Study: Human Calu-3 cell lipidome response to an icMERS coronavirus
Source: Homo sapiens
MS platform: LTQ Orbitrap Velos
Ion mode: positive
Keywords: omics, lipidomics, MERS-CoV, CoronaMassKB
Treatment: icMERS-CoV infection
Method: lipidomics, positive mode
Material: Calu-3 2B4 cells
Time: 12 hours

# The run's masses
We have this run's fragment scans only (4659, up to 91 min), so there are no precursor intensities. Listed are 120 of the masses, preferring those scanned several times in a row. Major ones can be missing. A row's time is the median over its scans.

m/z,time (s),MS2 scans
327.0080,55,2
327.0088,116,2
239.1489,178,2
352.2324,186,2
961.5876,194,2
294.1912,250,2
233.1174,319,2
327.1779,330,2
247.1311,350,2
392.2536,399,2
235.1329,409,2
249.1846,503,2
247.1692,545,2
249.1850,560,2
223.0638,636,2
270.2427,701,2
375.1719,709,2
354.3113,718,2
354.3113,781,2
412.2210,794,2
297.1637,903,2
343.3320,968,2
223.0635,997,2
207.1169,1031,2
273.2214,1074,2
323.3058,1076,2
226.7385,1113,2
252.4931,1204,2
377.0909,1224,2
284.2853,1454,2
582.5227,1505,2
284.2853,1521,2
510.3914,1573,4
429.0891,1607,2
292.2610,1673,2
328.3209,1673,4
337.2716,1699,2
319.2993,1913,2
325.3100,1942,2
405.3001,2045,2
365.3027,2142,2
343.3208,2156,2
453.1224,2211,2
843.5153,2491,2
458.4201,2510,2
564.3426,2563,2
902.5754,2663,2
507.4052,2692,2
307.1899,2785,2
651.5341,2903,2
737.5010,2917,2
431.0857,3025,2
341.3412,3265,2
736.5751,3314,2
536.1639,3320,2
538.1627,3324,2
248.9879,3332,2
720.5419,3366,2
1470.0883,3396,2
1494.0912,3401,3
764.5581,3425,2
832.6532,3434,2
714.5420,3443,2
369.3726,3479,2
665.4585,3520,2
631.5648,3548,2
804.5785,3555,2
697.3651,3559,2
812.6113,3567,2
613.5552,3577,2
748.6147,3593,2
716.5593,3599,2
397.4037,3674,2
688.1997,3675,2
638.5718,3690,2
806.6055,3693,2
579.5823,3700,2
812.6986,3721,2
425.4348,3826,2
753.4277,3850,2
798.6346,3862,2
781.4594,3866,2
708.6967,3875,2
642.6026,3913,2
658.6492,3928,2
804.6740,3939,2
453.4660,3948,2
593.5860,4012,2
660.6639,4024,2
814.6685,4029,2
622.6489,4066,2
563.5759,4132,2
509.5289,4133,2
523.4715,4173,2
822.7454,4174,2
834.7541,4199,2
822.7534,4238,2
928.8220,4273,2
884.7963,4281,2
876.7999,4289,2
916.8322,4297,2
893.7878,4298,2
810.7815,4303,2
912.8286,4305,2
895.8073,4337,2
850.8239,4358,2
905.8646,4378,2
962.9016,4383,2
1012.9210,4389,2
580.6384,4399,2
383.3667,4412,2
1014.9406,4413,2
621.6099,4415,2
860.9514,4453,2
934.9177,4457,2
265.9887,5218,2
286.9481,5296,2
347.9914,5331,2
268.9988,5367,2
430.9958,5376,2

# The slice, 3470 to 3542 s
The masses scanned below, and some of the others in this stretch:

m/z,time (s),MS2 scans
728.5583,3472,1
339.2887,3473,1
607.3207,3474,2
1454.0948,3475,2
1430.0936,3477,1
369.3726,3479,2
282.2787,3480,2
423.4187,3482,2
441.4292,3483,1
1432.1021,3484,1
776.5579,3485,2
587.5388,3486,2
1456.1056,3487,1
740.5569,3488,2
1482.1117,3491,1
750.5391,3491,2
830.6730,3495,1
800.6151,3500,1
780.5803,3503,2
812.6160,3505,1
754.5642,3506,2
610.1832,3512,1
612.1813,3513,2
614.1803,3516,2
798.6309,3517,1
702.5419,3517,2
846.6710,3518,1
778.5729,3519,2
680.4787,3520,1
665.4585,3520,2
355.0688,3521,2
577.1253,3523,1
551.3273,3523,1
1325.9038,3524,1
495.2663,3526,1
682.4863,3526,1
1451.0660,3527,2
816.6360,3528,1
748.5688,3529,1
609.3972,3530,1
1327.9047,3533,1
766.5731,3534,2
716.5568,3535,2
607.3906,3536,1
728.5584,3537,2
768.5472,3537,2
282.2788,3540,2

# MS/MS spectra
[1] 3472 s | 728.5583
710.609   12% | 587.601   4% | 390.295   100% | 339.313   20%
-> Best ion formula, uncertain: C41H79NO7P+. This scan alone may not settle the call.

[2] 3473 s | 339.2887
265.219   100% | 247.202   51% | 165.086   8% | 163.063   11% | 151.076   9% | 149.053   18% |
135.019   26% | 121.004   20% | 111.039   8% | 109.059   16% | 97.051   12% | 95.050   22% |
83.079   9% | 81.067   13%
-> The ion is C21H39O3+. This scan alone may not settle the call.

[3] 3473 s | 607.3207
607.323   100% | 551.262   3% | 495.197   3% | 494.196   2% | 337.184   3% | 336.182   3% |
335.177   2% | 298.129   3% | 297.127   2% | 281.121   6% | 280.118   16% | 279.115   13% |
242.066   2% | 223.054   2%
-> Best ion formula, uncertain: C33H51O6P2+. The selected precursor is its M+2 isotope peak.

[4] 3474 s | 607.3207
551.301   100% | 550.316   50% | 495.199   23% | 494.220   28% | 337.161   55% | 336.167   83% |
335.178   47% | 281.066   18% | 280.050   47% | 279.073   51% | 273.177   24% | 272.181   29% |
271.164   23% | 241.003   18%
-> Best ion formula, uncertain: C33H51O6P2+. The selected precursor is its M+2 isotope peak.

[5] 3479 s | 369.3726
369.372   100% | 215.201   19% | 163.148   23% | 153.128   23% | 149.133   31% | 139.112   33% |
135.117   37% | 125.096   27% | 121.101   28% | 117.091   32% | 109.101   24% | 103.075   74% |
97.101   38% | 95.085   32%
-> Best ion formula, uncertain: C24H49O2+. Likely class: Fatty Acyls.
Assigned peaks:
95.085 = C7H11+
97.101 = C7H13+
103.075 = C5H11O2+
109.101 = C8H13+
117.091 = C6H13O2+
121.101 = C9H13+
125.096 = C8H13O+
135.117 = C10H15+
139.112 = C9H15O+
149.133 = C11H17+
153.128 = C10H17O+
163.148 = C12H19+
215.201 = C13H27O2+
369.372 = precursor

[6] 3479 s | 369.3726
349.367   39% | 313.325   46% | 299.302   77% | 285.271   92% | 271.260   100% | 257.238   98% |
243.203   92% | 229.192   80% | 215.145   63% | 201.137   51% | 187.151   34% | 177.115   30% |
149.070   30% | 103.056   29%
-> Best ion formula, uncertain: C24H49O2+. Much of the strong signal is not assigned to this ion.

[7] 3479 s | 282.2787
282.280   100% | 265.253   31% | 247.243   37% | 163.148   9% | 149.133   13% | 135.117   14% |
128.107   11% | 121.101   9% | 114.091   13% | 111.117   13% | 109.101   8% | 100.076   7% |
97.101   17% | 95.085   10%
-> A weak lead: FA 18:1 amide, C18H35NO, [M+H]+.
Assigned peaks:
95.085 = C7H11+
97.101 = C7H13+
100.076 = C5H10NO+
109.101 = C8H13+
111.117 = C8H15+
114.091 = C6H12NO+
121.101 = C9H13+
128.107 = C7H14NO+
135.117 = C10H15+
149.133 = C11H17+
247.243 = C18H31+
265.253 = C18H33O+
282.280 = precursor

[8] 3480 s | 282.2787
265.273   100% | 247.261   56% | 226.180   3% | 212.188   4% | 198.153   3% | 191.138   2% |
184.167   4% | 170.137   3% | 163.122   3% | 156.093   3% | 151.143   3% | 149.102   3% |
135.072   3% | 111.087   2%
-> Best ion formula, uncertain: C18H36NO+. Much of the strong signal is not assigned to this ion.

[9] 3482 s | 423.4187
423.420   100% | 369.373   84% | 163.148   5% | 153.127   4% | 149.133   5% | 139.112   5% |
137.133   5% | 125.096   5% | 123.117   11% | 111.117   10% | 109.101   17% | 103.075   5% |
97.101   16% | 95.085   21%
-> Ranked ion formulas (unconfirmed): C28H55O2+, score 0.87. If C28H55O2+: assigned product ions: 369.373 C24H49O2+, 163.148 C12H19+, 153.127 C10H17O+, 149.133 C11H17+, 139.112 C9H15O+, 137.133 C10H17+, 125.096 C8H13O+, 123.117 C9H15+, 111.117 C8H15+, 109.101 C8H13+, 103.075 C5H11O2+, 97.101 C7H13+, 95.085 C7H11+.

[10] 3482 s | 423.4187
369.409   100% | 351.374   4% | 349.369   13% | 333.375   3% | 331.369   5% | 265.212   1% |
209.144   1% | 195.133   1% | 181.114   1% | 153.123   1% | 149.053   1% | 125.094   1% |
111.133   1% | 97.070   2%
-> Ranked ion formulas (unconfirmed): C28H55O2+, score 0.25.

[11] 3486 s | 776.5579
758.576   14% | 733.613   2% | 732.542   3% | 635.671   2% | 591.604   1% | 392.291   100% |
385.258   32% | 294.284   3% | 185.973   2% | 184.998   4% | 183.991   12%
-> Best ion formula, uncertain: C45H79NO7P+. This scan alone may not settle the call.
Assigned peaks:
183.991 = C7H5O4P+•
392.291 = C20H43NO4P+

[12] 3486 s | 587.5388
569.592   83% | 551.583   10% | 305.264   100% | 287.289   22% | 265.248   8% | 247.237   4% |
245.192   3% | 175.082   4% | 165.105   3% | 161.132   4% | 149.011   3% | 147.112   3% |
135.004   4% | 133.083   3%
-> Best ion formula, uncertain: C39H71O3+. This scan alone may not settle the call. Much of the strong signal is not assigned to this ion.

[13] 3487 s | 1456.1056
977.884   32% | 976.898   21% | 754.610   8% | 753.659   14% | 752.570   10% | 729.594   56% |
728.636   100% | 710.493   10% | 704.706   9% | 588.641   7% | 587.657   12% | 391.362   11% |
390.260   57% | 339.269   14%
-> Best ion formula, uncertain: C82H157N2O14P2+. Another ion of the same compound would help confirm this. Much of the strong signal is not assigned to this ion.

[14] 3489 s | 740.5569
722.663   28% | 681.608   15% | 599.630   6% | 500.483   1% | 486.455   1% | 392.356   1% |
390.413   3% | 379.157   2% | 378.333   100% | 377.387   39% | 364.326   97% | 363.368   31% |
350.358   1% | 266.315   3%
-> The ion is C42H79NO7P+. This scan alone may not settle the call.

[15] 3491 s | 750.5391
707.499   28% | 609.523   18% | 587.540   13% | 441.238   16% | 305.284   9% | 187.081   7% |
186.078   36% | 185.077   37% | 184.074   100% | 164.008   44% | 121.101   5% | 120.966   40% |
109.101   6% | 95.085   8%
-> The ion is C41H78NNaO7P+. Likely class: Glycerophospholipids. This scan alone may not settle the call.
Assigned peaks:
95.085 = C7H11+
109.101 = C8H13+
121.101 = C9H13+
164.008 = C2H8NNaO4P+
305.284 = C21H37O+
707.499 = C39H73NaO7P+

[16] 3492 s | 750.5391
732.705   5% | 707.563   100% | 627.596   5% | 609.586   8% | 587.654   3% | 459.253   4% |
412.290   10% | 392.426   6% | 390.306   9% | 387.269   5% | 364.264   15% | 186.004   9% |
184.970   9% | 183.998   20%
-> The ion is C41H78NNaO7P+. This scan alone may not settle the call.

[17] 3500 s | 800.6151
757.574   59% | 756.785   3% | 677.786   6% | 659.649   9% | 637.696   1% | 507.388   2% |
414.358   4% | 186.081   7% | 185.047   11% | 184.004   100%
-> Best ion formula, uncertain: C45H87NO8P+.
Assigned peaks:
185.047 = C11H7NO2+•
757.574 = C43H82O8P+

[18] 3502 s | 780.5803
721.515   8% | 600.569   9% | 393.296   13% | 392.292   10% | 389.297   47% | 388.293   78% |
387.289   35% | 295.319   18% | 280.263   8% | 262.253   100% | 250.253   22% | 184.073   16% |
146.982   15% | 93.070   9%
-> Best ion formula, uncertain: C45H81NO7P+. The selected precursor is its M+2 isotope peak.

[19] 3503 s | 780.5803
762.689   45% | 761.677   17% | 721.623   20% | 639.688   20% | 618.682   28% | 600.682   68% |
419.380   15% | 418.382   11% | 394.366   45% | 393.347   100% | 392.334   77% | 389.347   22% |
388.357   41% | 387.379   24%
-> The ion is C45H81NO7P+. The selected precursor is its M+2 isotope peak.

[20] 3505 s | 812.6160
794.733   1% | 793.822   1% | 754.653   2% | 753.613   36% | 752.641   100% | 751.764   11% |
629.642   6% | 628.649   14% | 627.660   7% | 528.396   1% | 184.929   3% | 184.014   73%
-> The ion is C46H87NO8P+. Likely class: Glycerophospholipids. This scan alone may not settle the call.
Assigned peaks:
753.613 = C45H86O6P+

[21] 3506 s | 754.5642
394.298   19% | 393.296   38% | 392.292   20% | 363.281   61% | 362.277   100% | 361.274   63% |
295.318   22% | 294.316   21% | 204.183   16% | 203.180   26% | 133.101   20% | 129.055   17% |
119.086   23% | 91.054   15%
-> Fragments with one fitting formula: 133.101 C10H13+, 129.055 C6H9O3+, 119.086 C9H11+, 91.054 C7H7+.

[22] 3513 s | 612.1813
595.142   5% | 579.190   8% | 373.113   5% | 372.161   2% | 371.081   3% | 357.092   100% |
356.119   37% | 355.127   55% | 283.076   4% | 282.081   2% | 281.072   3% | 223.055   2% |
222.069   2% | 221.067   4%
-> Reads as siloxane background ion. This scan alone may not settle the call.

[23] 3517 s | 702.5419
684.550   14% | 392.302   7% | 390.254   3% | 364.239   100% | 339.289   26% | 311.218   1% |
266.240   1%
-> Best ion formula, uncertain: C39H77NO7P+. Likely class: Glycerophospholipids.
Assigned peaks:
339.289 = C21H39O3+

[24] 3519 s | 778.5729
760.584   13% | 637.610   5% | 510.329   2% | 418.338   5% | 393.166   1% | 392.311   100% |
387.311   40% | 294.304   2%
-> The ion is C45H81NO7P+. This scan alone may not settle the call.

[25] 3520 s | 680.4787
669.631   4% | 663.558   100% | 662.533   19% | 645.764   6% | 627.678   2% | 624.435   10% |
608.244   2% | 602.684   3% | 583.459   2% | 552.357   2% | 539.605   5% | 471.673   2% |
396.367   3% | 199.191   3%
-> Best ion formula, uncertain: C42H67NO4P+. Another ion of the same compound would help confirm this. Much of the strong signal is not assigned to this ion.

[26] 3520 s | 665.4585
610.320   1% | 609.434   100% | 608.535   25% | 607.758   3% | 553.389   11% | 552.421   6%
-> Best ion formula, uncertain: C42H64O4P+. The selected precursor is its M+2 isotope peak.

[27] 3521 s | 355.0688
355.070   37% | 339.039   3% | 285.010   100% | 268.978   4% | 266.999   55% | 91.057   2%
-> Reads as siloxane background ion.

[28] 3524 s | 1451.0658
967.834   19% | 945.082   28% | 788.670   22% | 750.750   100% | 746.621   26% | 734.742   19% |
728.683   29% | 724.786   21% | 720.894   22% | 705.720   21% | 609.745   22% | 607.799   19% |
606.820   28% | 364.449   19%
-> Best ion formula, uncertain: C79H154NO17P2+. Much of the strong signal is not assigned to this ion.

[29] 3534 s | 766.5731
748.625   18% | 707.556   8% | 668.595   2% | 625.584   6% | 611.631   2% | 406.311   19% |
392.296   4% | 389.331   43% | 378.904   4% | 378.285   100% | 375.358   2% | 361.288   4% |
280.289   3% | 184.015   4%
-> Best ion formula, uncertain: C44H81NO7P+.

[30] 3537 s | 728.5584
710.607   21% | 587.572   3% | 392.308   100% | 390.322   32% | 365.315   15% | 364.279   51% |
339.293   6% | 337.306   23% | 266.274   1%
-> Best ion formula, uncertain: C41H79NO7P+. This scan alone may not settle the call.

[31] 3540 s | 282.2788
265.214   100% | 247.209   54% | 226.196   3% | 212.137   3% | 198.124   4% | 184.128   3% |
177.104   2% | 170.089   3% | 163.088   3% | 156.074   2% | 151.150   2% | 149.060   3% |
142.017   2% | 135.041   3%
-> Best ion formula, uncertain: C18H36NO+. This scan alone may not settle the call. Much of the strong signal is not assigned to this ion.

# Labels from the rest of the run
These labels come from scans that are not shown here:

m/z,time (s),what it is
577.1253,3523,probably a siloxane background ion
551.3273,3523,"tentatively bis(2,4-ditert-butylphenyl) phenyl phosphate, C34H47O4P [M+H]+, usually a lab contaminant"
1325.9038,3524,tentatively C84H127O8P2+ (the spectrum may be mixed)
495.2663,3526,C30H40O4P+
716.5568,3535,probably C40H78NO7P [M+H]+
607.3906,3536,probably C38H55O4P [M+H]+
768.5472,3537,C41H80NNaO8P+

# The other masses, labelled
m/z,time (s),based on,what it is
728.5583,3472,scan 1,tentatively C41H79NO7P+
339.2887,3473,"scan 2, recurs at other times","probably C21H39O3+ (perhaps background, or a peak's tail)"
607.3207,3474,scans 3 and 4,perhaps an isotope peak of C33H51O6P2+
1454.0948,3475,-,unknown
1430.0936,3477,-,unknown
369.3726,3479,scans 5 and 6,tentatively C24H49O2+
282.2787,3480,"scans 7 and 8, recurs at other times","tentatively FA 18:1 amide, C18H35NO [M+H]+, usually a lab contaminant (perhaps background, or a peak's tail)"
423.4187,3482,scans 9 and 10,unknown
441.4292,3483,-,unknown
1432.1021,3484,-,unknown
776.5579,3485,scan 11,tentatively C45H79NO7P+
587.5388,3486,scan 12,tentatively C39H71O3+ (the spectrum may be mixed)
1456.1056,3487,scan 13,tentatively C82H157N2O14P2+ (the spectrum may be mixed)
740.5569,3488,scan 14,probably C42H79NO7P+
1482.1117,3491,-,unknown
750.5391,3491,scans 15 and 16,probably C41H78NNaO7P+
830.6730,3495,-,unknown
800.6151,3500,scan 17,tentatively C45H87NO8P+
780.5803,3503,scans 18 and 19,perhaps an isotope peak of C45H81NO7P+
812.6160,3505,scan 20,probably C46H87NO8P+
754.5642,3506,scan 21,unknown
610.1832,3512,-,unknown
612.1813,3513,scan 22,probably a siloxane background ion
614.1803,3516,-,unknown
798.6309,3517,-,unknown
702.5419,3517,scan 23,tentatively C39H77NO7P+
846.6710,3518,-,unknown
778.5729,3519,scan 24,probably C45H81NO7P+
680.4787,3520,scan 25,tentatively C42H67NO4P+ (the spectrum may be mixed)
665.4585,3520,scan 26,perhaps an isotope peak of C42H64O4P+
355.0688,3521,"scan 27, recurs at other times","probably a siloxane background ion (perhaps background, or a peak's tail)"
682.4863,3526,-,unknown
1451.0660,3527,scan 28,tentatively C79H154NO17P2+ (the spectrum may be mixed)
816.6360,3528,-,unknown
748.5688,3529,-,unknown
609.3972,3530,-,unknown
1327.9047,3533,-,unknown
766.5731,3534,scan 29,tentatively C44H81NO7P+
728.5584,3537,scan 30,tentatively C41H79NO7P+
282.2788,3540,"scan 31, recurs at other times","tentatively C18H36NO+ (the spectrum may be mixed) (perhaps background, or a peak's tail)"